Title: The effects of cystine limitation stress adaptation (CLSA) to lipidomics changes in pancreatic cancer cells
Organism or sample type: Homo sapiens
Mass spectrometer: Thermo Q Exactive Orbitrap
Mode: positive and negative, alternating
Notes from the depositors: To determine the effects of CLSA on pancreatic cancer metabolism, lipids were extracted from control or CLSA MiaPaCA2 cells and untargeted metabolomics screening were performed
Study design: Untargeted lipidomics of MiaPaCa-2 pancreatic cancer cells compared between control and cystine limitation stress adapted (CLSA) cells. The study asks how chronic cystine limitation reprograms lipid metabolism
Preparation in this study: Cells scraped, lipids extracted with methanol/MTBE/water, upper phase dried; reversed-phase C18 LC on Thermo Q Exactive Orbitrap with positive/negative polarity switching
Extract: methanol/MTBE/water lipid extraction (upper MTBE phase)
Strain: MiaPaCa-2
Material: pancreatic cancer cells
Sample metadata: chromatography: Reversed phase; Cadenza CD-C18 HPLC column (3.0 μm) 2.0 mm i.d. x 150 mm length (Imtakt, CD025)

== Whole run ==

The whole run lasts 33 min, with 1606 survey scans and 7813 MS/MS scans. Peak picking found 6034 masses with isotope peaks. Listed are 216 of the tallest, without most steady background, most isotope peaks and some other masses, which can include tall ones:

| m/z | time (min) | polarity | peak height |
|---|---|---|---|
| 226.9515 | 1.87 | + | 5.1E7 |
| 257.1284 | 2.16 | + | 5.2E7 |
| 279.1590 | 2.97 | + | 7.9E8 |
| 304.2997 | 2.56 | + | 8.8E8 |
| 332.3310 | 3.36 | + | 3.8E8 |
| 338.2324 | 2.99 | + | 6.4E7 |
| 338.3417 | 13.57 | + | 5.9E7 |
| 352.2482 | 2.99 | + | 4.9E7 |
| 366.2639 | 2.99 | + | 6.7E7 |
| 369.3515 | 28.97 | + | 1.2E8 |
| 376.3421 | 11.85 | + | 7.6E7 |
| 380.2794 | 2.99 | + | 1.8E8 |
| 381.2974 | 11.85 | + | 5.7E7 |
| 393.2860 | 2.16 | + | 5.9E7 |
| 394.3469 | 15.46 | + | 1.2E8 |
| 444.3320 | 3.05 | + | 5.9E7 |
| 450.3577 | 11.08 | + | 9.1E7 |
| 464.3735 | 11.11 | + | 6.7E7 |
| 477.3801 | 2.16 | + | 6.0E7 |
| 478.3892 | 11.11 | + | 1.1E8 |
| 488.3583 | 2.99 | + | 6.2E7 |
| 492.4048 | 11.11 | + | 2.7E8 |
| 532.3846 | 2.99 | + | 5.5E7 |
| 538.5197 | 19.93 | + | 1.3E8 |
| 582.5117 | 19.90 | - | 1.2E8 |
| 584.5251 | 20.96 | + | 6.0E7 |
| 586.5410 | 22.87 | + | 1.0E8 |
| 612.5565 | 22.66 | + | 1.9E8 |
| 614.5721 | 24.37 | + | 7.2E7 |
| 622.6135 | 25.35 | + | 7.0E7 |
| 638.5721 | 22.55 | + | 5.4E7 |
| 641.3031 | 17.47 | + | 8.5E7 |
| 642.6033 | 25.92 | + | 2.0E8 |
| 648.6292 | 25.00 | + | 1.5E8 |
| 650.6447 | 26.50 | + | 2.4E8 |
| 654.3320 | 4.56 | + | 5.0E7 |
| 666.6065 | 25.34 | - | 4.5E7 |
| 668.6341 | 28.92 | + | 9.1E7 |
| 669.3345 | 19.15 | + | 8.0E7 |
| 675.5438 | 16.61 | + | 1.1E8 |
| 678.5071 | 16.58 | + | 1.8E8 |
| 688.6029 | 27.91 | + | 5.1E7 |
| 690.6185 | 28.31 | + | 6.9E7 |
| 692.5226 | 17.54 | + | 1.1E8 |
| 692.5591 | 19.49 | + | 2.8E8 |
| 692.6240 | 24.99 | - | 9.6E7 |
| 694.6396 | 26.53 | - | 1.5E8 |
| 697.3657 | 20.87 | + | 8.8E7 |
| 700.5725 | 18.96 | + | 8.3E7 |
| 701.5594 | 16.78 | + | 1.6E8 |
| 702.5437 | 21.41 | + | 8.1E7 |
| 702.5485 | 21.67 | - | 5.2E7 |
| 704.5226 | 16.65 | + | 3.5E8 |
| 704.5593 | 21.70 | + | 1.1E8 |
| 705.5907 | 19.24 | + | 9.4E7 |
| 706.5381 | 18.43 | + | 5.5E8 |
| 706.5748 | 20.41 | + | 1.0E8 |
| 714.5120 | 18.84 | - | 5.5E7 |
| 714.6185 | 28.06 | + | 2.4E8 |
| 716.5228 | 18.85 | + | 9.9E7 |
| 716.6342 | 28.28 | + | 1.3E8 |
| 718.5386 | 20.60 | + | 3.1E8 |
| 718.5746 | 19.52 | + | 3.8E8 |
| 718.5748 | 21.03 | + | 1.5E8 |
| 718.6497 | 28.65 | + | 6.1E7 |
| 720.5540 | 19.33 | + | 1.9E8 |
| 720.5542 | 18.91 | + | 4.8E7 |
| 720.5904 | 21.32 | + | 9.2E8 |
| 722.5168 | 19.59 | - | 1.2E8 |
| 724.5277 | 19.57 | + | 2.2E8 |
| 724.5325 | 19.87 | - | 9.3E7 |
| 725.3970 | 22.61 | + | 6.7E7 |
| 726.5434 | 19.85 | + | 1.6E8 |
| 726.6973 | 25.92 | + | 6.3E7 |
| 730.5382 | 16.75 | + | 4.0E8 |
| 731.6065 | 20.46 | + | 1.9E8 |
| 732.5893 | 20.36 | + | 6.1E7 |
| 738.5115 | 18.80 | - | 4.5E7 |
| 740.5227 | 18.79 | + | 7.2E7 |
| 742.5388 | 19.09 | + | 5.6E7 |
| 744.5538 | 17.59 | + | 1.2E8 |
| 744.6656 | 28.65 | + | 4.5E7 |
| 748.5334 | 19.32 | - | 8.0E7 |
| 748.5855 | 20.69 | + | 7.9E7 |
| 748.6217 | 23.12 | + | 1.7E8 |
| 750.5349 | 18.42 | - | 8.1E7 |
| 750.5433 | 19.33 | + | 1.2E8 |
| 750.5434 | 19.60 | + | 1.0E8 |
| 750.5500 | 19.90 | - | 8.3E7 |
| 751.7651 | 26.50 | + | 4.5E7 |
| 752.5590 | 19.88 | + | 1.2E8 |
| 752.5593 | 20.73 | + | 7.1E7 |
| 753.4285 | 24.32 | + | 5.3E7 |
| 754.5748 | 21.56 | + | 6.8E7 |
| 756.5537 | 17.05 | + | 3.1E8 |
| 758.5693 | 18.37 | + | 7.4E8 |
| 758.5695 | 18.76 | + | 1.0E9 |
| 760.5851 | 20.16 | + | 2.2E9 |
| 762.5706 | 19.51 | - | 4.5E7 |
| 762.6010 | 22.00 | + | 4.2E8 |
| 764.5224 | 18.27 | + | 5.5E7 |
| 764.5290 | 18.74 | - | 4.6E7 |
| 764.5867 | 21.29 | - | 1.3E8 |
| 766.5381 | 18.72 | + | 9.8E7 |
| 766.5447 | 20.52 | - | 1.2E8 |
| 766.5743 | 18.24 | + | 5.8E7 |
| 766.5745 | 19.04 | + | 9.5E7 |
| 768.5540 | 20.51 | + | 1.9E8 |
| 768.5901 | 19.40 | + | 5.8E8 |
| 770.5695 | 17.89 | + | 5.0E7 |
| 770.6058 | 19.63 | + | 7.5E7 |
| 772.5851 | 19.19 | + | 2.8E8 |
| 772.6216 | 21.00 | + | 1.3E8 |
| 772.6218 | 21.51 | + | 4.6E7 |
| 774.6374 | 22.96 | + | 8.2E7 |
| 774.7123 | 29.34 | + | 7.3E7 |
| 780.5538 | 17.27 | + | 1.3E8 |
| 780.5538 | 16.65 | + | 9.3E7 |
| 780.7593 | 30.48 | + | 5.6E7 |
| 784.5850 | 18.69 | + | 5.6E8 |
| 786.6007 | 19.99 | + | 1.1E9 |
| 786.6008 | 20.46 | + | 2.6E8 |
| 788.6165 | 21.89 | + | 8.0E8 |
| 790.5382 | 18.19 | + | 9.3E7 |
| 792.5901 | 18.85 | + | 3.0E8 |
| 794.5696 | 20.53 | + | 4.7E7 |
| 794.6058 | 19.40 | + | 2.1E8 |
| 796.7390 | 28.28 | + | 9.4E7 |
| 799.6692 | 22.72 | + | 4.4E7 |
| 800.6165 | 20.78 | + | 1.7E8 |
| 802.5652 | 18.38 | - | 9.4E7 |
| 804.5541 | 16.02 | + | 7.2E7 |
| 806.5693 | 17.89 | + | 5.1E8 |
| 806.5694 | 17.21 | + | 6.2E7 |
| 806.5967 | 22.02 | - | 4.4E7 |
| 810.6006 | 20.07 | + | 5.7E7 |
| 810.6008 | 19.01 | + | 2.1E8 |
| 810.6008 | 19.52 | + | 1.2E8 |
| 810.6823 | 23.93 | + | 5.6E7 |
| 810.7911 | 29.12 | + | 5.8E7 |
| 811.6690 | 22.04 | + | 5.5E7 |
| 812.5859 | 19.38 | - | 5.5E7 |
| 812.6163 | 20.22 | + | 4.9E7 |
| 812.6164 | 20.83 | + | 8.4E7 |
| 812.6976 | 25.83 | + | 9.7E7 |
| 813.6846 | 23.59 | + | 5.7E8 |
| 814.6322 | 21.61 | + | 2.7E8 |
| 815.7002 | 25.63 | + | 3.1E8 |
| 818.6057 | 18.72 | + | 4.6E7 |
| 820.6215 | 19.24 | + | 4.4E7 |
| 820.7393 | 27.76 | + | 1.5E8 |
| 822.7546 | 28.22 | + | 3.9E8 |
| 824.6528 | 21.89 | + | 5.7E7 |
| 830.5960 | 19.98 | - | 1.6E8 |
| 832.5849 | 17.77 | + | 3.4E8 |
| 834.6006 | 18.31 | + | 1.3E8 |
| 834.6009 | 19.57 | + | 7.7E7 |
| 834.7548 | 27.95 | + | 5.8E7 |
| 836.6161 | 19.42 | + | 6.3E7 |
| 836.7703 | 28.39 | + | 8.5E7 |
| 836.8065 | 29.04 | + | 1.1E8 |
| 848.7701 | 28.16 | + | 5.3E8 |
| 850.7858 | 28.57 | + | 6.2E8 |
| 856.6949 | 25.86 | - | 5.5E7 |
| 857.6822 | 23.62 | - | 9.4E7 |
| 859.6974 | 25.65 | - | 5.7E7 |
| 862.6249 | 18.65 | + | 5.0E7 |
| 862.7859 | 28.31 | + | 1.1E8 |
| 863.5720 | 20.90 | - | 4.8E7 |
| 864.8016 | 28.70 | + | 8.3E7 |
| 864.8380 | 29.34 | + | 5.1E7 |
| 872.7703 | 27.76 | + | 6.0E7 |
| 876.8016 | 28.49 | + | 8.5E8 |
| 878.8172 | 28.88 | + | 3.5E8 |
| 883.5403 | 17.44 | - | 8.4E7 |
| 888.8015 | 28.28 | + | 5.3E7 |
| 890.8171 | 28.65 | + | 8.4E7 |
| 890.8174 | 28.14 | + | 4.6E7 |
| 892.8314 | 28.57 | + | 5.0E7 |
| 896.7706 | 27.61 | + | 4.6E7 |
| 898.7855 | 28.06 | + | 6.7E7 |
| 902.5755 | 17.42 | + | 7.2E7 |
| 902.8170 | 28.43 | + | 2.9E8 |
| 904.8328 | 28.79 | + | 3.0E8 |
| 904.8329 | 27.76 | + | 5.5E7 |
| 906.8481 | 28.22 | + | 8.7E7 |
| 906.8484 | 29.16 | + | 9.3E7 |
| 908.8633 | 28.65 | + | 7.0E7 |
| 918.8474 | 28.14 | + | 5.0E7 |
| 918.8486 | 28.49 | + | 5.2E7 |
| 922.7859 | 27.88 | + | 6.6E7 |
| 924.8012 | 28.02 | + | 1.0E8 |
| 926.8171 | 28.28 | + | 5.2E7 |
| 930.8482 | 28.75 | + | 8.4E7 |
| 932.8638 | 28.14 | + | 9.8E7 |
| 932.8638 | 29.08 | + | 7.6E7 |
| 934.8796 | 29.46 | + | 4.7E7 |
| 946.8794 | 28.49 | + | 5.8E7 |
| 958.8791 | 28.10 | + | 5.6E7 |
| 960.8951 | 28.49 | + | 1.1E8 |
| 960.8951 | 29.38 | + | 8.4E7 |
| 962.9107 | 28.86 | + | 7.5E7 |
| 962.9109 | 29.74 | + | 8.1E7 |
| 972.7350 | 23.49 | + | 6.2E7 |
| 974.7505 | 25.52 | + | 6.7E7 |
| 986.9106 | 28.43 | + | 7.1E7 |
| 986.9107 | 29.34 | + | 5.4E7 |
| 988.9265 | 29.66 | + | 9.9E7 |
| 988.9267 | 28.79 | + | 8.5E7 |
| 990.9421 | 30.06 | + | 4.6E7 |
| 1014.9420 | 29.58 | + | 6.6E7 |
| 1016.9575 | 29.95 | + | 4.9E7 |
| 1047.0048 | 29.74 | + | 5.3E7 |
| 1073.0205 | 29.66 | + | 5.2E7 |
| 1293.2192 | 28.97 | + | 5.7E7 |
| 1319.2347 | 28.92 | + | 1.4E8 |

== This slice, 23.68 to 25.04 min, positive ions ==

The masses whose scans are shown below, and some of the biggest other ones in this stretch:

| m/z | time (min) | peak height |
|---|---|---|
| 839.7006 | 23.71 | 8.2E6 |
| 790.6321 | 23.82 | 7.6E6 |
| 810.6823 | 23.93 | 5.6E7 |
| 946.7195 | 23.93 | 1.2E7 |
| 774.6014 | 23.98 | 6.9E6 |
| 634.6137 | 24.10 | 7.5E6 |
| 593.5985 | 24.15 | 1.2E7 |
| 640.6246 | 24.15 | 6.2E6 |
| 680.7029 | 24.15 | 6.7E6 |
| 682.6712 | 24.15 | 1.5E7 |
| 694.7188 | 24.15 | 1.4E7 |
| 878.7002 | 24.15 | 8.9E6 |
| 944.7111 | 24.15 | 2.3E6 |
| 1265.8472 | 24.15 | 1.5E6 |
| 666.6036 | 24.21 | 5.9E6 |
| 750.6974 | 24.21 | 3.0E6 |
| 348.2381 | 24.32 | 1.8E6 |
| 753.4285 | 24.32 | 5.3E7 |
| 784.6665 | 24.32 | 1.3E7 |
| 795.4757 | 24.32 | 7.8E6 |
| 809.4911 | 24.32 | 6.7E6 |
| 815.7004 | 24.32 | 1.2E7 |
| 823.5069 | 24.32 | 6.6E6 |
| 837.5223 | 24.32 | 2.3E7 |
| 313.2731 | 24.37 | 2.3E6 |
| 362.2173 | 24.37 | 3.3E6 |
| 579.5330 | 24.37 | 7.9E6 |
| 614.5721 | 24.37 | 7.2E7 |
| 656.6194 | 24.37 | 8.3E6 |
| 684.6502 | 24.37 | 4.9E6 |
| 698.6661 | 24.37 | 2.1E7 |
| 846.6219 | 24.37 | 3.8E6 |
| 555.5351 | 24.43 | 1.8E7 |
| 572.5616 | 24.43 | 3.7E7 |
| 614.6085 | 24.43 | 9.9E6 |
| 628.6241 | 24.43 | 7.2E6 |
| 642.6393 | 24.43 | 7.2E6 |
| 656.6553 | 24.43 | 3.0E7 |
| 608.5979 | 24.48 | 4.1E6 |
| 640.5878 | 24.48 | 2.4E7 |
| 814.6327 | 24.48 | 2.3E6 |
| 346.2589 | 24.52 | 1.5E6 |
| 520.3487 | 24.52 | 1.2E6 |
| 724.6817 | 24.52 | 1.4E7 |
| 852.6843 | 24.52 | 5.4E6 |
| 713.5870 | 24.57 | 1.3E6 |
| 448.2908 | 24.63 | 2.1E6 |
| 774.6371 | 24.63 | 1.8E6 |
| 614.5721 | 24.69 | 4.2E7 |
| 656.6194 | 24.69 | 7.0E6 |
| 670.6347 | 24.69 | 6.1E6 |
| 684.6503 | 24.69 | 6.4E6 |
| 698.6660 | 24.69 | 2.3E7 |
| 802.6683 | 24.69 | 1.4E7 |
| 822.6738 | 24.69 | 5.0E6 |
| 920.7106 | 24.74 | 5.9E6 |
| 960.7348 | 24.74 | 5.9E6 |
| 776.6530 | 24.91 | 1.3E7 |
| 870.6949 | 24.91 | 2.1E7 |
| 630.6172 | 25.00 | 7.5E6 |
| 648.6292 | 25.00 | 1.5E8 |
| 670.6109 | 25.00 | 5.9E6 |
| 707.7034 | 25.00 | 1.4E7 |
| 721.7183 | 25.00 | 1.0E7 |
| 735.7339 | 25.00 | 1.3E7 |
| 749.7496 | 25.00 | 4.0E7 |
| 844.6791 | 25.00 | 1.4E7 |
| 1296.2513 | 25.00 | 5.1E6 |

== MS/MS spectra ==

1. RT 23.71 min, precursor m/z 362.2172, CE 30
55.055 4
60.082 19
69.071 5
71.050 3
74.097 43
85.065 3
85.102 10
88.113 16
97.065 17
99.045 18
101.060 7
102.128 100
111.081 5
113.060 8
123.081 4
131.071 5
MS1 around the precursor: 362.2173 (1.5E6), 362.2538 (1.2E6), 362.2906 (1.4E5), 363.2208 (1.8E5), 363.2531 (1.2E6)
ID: Tentative composition C17H32NO7+.
Assigned peaks:
  55.055 C4H7+
  69.071 C5H9+
  85.102 C6H13+
  97.065 C6H9O+
  99.045 C5H7O2+
  101.060 C5H9O2+
  111.081 C7H11O+
  113.060 C6H9O2+
  123.081 C8H11O+
  131.071 C6H11O3+

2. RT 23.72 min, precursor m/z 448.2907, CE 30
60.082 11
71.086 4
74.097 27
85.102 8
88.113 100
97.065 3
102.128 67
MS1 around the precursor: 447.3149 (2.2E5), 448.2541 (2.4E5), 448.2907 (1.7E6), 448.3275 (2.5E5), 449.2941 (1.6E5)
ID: Small ions: 102.128 C6H16N+, 88.113 C5H14N+, 85.102 C6H13+, 74.097 C4H12N+. Formula candidates: C22H42NO8+ 0.87.

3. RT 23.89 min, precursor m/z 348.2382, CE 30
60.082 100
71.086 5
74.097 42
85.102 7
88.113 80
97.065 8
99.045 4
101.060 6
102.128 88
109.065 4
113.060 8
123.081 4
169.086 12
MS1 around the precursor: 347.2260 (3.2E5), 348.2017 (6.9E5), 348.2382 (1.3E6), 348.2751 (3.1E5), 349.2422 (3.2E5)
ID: Tentative composition C17H34NO6+.
Assigned peaks:
  71.086 C5H11+
  85.102 C6H13+
  97.065 C6H9O+
  99.045 C5H7O2+
  101.060 C5H9O2+
  109.065 C7H9O+
  113.060 C6H9O2+
  123.081 C8H11O+
  169.086 C9H13O3+

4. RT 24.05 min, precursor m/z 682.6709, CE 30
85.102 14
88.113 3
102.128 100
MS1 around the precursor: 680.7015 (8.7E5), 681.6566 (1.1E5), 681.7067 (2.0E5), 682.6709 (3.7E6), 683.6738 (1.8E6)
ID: Tentative composition C43H88NO4+.
Assigned peaks:
  85.102 C6H13+

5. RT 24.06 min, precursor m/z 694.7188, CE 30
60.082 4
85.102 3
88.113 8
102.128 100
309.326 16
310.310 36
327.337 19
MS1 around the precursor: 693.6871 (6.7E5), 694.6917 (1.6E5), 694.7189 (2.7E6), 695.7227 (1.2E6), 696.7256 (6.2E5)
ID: Small ions: 102.128 C6H16N+, 88.113 C5H14N+. Formula candidates: C44H92N3O2+ 0.47.

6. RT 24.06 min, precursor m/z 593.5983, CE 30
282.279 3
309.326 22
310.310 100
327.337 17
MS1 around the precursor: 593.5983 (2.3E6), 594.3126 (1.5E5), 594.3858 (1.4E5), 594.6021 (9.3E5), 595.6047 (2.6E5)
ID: Likely CCCCCCCCCCCCCCCCCC(=O)NCCNC(=O)CCCCCCCCCCCCCCCCC or a close isomer (C38H76N2O2, [M+H]+). Likely class: Fatty Acyls.
Assigned peaks:
  309.326 C20H41N2+
  310.310 C20H40NO+
  327.337 C20H43N2O+

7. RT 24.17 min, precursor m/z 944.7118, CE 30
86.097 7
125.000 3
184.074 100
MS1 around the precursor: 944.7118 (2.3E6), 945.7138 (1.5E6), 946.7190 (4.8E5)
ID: Likely formula C56H98NO8P ([M+H]+, ion C56H99NO8P+).
Assigned peaks:
  86.097 C5H12N+
  184.074 C5H15NO4P+

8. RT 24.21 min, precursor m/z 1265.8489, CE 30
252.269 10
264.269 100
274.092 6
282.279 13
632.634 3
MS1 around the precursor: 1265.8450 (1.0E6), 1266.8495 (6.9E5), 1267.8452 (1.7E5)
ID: [M+H]+ of C65H120N2O21; a weak lead is GM3 d18:1/24:0, CCCCCCCCCCCCCC=CC(O)C(COC1OC(CO)C(OC2OC(CO)C(O)C(OC3(C(=O)O)CC(O)C(NC(C)=O)C(C(O)C(O)CO)O3)C2O)C(O)C1O)NC(=O)CCCCCCCCCCCCCCCCCCCCCCC or something close to it. Likely class: Sphingolipids.
Assigned peaks:
  252.269 C17H34N+
  264.269 C18H34N+
  274.092 C11H16NO7+
  282.279 C18H36NO+

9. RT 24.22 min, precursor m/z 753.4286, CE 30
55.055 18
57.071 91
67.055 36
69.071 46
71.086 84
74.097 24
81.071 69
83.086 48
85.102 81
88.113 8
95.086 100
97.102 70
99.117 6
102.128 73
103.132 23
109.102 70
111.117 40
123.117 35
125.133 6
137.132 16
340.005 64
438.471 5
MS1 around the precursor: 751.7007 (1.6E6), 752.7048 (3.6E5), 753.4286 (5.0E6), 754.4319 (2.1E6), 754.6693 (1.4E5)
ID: Small ions: 137.132 C10H17+, 125.133 C9H17+, 123.117 C9H15+, 111.117 C8H15+, 109.102 C8H13+, 102.128 C6H16N+, 99.117 C7H15+, 97.102 C7H13+, 95.086 C7H11+, 88.113 C5H14N+, 85.102 C6H13+, 83.086 C6H11+, 81.071 C6H9+, 74.097 C4H12N+.

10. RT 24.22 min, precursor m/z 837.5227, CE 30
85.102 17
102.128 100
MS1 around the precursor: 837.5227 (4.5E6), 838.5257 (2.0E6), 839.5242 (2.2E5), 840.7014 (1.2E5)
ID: Small ions: 102.128 C6H16N+, 85.102 C6H13+.

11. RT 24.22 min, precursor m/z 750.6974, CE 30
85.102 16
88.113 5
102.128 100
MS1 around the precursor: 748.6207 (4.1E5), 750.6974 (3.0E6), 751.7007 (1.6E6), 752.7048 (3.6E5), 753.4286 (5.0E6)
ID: Tentative composition C47H92NO5+.
Assigned peaks:
  85.102 C6H13+

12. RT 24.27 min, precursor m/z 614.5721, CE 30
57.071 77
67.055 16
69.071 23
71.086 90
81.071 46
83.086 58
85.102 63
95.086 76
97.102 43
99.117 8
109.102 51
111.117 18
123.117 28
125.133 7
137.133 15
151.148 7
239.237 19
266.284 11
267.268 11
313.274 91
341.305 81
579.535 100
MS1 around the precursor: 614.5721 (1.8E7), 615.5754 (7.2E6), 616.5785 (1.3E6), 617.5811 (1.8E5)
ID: Level 3: DG 16:0_18:0 | C37H72O5 | [M+NH4]+. Branching and the place of the chain on the backbone are not determined.
Assigned peaks:
  57.071 C4H9+
  67.055 C5H7+
  69.071 C5H9+
  71.086 C5H11+
  81.071 C6H9+
  83.086 C6H11+
  85.102 C6H13+
  95.086 C7H11+
  97.102 C7H13+
  99.117 C7H15+
  109.102 C8H13+
  111.117 C8H15+
  123.117 C9H15+
  125.133 C9H17+
  137.133 C10H17+
  151.148 C11H19+
  239.237 C16H31O+
  266.284 C18H36N+
  267.268 C18H35O+
  313.274 C19H37O3+
  341.305 C21H41O3+
  579.535 C37H71O4+

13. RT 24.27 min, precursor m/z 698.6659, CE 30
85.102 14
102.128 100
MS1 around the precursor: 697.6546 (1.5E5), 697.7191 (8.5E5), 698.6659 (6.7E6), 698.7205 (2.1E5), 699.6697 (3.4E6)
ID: Tentative composition C43H88NO5+.
Assigned peaks:
  85.102 C6H13+

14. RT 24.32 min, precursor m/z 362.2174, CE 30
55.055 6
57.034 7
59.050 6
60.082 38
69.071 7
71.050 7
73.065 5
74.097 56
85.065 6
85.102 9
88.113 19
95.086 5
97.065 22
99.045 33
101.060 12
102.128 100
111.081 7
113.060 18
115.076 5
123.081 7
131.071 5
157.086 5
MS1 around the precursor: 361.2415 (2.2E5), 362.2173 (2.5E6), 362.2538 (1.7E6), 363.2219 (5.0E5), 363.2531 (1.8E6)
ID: Tentative composition C17H32NO7+.
Assigned peaks:
  55.055 C4H7+
  57.034 C3H5O+
  59.050 C3H7O+
  69.071 C5H9+
  71.050 C4H7O+
  73.065 C4H9O+
  85.065 C5H9O+
  85.102 C6H13+
  95.086 C7H11+
  97.065 C6H9O+
  99.045 C5H7O2+
  101.060 C5H9O2+
  111.081 C7H11O+
  113.060 C6H9O2+
  115.076 C6H11O2+
  123.081 C8H11O+
  131.071 C6H11O3+
  157.086 C8H13O3+

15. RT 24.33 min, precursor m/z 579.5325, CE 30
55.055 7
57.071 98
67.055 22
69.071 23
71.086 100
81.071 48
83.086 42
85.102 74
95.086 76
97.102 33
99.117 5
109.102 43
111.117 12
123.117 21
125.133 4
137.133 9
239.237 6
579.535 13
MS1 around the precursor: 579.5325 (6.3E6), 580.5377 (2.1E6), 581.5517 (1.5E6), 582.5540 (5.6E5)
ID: Comes out with scan 12, and the two masses fit one molecule, C37H72O5, as [M+NH4]+ there and [M+H-H2O]+ here. That would make the ion C37H71O4+.
Assigned peaks:
  55.055 C4H7+
  57.071 C4H9+
  67.055 C5H7+
  69.071 C5H9+
  71.086 C5H11+
  81.071 C6H9+
  83.086 C6H11+
  85.102 C6H13+
  95.086 C7H11+
  97.102 C7H13+
  99.117 C7H15+
  109.102 C8H13+
  111.117 C8H15+
  123.117 C9H15+
  137.133 C10H17+
  239.237 C16H31O+
  579.535 C37H71O4+ precursor

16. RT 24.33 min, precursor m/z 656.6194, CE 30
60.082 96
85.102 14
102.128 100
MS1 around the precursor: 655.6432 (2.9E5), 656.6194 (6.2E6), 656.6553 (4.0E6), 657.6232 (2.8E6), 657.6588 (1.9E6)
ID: Small ions: 102.128 C6H16N+, 85.102 C6H13+.

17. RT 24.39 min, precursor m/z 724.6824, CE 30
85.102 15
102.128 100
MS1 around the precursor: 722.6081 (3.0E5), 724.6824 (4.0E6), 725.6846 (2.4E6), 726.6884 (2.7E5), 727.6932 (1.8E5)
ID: Tentative composition C45H90NO5+.
Assigned peaks:
  85.102 C6H13+

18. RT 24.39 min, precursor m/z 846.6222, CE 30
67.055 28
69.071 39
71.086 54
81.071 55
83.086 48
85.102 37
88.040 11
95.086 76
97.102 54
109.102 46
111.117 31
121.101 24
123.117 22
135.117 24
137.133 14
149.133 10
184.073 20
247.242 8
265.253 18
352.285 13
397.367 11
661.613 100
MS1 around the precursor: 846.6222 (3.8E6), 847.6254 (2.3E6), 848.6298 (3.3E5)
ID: Fragments are those of a phosphatidylserine. Mass fits PS 40:1, C46H88NO10P, as [M+H]+. Only the total of carbons and double bonds is known.
Assigned peaks:
  67.055 C5H7+
  69.071 C5H9+
  71.086 C5H11+
  81.071 C6H9+
  83.086 C6H11+
  85.102 C6H13+
  88.040 C3H6NO2+
  95.086 C7H11+
  97.102 C7H13+
  109.102 C8H13+
  111.117 C8H15+
  121.101 C9H13+
  123.117 C9H15+
  135.117 C10H15+
  137.133 C10H17+
  149.133 C11H17+
  247.242 C18H31+
  265.253 C18H33O+
  352.285 C21H38NO3+
  397.367 C25H49O3+
  661.613 C43H81O4+

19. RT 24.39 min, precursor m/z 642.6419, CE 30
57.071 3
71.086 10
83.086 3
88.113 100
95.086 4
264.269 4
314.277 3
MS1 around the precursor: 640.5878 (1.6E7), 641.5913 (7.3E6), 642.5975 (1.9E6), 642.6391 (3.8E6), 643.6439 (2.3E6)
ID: Small ions: 88.113 C5H14N+, 71.086 C5H11+. Formula candidates: C40H84NO4+ 0.30.

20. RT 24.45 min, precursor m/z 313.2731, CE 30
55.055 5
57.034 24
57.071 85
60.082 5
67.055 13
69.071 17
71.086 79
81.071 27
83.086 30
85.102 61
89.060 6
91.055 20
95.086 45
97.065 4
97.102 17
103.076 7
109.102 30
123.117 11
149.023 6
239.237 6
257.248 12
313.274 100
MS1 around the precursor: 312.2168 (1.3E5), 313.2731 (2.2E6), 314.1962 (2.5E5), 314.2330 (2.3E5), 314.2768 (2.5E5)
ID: Appears at about the same time as scan 12, whose fragments include this mass, so it may be a piece formed before the scan. From this scan alone: Lipid MG 16:0 (C19H38O4, [M+H-H2O]+); chains and positions are not fixed.
Assigned peaks:
  55.055 C4H7+
  57.034 C3H5O+
  57.071 C4H9+
  67.055 C5H7+
  69.071 C5H9+
  71.086 C5H11+
  81.071 C6H9+
  83.086 C6H11+
  85.102 C6H13+
  91.055 C7H7+
  95.086 C7H11+
  97.065 C6H9O+
  97.102 C7H13+
  103.076 C5H11O2+
  109.102 C8H13+
  123.117 C9H15+
  239.237 C16H31O+
  257.248 C16H33O2+
  313.274 C19H37O3+ precursor

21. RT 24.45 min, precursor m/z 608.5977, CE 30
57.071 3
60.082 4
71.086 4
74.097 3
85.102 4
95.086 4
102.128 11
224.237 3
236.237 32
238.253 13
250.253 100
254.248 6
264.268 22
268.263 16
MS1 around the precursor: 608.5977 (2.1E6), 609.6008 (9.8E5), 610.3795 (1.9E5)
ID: Likely formula C39H77NO3 ([M+H]+, ion C39H78NO3+). Likely class: Sphingolipids.
Assigned peaks:
  85.102 C6H13+
  95.086 C7H11+
  102.128 C6H16N+
  236.237 C16H30N+
  238.253 C16H32N+
  250.253 C17H32N+
  254.248 C16H32NO+
  264.268 C18H34N+
  268.263 C17H34NO+

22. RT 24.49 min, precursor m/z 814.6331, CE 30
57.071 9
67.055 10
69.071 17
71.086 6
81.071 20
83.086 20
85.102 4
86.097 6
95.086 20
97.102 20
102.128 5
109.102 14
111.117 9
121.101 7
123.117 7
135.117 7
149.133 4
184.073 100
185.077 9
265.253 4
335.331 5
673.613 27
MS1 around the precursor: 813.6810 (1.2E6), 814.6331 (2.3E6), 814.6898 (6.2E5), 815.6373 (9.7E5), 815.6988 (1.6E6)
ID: The ion is C46H89NO8P+. Likely class: Glycerophospholipids.
Assigned peaks:
  57.071 C4H9+
  67.055 C5H7+
  69.071 C5H9+
  71.086 C5H11+
  81.071 C6H9+
  83.086 C6H11+
  85.102 C6H13+
  86.097 C5H12N+
  95.086 C7H11+
  97.102 C7H13+
  102.128 C6H16N+
  109.102 C8H13+
  111.117 C8H15+
  121.101 C9H13+
  123.117 C9H15+
  135.117 C10H15+
  149.133 C11H17+
  184.073 C5H15NO4P+
  335.331 C23H43O+
  673.613 C44H81O4+

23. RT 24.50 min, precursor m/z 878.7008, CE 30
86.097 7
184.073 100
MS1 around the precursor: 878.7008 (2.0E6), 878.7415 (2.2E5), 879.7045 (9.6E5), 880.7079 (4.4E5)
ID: Lipid PC O-44:5 (C52H96NO7P, [M+H]+); chains and positions are not fixed.
Assigned peaks:
  86.097 C5H12N+
  184.073 C5H15NO4P+

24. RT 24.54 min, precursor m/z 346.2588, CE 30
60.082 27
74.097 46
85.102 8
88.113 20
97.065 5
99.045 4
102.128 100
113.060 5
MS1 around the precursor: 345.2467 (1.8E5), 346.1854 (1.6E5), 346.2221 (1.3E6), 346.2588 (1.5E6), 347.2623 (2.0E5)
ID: Tentative composition C18H36NO5+. The spectrum may be mixed.
Assigned peaks:
  60.082 C3H10N+
  74.097 C4H12N+
  85.102 C6H13+
  88.113 C5H14N+
  97.065 C6H9O+
  99.045 C5H7O2+
  102.128 C6H16N+
  113.060 C6H9O2+

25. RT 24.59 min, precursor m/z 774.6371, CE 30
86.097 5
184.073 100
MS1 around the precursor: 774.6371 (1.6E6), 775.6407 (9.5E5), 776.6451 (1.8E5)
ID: Lipid: PC O-36:1 (C44H88NO7P, [M+H]+). Only the total of carbons and double bonds is known.
Assigned peaks:
  86.097 C5H12N+
  184.073 C5H15NO4P+

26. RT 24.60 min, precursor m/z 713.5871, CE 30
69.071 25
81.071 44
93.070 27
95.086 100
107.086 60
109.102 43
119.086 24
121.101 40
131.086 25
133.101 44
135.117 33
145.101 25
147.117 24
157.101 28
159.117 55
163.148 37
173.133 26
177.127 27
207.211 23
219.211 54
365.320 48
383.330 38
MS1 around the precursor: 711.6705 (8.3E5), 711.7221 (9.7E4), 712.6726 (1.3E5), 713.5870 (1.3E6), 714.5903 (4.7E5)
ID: Small ions: 173.133 C13H17+, 163.148 C12H19+, 159.117 C12H15+, 157.101 C12H13+, 147.117 C11H15+, 145.101 C11H13+, 135.117 C10H15+, 133.101 C10H13+, 131.086 C10H11+, 121.101 C9H13+, 119.086 C9H11+, 109.102 C8H13+, 107.086 C8H11+, 95.086 C7H11+, 93.070 C7H9+, 81.071 C6H9+.

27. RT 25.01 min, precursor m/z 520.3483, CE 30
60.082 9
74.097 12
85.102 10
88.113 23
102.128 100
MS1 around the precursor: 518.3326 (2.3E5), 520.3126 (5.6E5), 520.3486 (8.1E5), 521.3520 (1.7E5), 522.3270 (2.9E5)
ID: Formula candidates: C26H50NO9+ 0.86. If C26H50NO9+: fragments: 102.128 C6H16N+, 88.113 C5H14N+, 85.102 C6H13+, 74.097 C4H12N+, 60.082 C3H10N+.

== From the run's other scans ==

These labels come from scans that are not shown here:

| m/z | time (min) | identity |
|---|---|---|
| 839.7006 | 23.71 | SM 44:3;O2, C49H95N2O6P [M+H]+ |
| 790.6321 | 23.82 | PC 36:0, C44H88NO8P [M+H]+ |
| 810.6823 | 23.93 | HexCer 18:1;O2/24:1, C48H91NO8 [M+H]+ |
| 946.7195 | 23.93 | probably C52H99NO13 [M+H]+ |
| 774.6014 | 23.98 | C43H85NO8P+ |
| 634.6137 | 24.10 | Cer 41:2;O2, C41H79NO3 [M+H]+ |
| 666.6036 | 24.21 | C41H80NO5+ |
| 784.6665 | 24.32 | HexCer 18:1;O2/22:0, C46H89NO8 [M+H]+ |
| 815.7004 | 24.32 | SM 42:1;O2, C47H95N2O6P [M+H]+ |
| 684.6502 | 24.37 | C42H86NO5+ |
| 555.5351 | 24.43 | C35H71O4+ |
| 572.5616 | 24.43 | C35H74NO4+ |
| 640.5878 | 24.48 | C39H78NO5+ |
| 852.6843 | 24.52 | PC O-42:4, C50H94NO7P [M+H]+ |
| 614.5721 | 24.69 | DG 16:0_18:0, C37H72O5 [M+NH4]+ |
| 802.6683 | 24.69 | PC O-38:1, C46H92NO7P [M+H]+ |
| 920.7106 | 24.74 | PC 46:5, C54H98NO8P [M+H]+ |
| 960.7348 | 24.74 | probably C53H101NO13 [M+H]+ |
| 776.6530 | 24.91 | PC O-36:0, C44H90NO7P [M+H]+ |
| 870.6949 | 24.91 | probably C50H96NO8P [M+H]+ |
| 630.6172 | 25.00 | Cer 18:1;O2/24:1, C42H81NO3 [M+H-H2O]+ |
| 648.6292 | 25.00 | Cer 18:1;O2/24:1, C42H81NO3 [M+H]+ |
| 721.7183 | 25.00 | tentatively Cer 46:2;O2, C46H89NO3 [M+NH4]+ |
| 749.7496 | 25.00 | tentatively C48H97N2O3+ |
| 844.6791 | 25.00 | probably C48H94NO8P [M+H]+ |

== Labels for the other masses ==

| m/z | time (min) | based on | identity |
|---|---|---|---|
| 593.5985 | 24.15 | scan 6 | likely CCCCCCCCCCCCCCCCCC(=O)NCCNC(=O)CCCCCCCCCCCCCCCCC or an isomer, C38H76N2O2 [M+H]+, usually a lab contaminant |
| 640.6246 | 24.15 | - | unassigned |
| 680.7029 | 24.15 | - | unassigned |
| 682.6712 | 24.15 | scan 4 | tentatively C43H88NO4+ |
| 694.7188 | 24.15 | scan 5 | unassigned |
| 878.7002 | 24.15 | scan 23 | PC O-44:5, C52H96NO7P [M+H]+ |
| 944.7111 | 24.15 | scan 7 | probably C56H98NO8P [M+H]+ |
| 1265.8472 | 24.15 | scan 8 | tentatively GM3 d18:1/24:0 or an isomer, C65H120N2O21 [M+H]+ |
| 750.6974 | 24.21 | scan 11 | tentatively C47H92NO5+ |
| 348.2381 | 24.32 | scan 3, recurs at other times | tentatively C17H34NO6+ (perhaps background, or a peak's tail) |
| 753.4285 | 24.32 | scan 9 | unassigned |
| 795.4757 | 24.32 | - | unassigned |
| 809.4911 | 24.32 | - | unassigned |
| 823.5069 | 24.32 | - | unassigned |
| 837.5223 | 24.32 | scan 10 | unassigned |
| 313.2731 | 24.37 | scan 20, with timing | MG 16:0, C19H38O4 [M+H-H2O]+, though it may just be an in-source fragment of the molecule that gives 614.5721 (DG 16:0_18:0) |
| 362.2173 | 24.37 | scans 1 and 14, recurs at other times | tentatively C17H32NO7+ (perhaps background, or a peak's tail) |
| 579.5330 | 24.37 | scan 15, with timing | probably [M+H-H2O]+ of the molecule that gives 614.5721 (DG 16:0_18:0) |
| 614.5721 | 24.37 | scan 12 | DG 16:0_18:0, C37H72O5 [M+NH4]+ |
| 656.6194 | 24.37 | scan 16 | unassigned |
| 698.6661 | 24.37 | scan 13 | tentatively C43H88NO5+ |
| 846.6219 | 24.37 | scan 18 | PS 40:1, C46H88NO10P [M+H]+ |
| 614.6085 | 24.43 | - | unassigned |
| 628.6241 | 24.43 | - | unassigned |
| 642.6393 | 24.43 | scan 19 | unassigned |
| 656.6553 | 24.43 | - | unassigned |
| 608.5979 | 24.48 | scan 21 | probably C39H77NO3 [M+H]+ |
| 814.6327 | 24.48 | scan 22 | C46H89NO8P+ |
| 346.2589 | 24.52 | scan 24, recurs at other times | tentatively C18H36NO5+ (the spectrum may be mixed) (perhaps background, or a peak's tail) |
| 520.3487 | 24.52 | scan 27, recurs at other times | unassigned (perhaps background, or a peak's tail) |
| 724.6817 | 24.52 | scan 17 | tentatively C45H90NO5+ |
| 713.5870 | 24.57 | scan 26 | unassigned |
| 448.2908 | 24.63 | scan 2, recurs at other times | unassigned (perhaps background, or a peak's tail) |
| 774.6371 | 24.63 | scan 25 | PC O-36:1, C44H88NO7P [M+H]+ |
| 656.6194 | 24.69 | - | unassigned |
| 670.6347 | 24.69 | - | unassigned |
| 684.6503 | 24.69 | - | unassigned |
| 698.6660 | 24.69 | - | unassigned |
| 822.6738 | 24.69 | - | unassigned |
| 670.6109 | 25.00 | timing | probably [M+Na]+ of the molecule that gives 648.6292 (Cer 18:1;O2/24:1) |
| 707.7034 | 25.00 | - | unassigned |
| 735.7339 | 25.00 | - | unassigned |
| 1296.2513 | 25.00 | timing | probably [2M+H]+ of the molecule that gives 648.6292 (Cer 18:1;O2/24:1) |

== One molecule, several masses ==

- At 24.37 min, 2 masses probably come from one molecule, DG 16:0_18:0 (C37H72O5): 614.5721 [M+NH4]+ and 579.5330 [M+H-H2O]+.
- At 25.00 min, 3 masses probably come from one molecule, Cer 18:1;O2/24:1 (C42H81NO3): 648.6292 [M+H]+, 670.6109 [M+Na]+ and 1296.2513 [2M+H]+.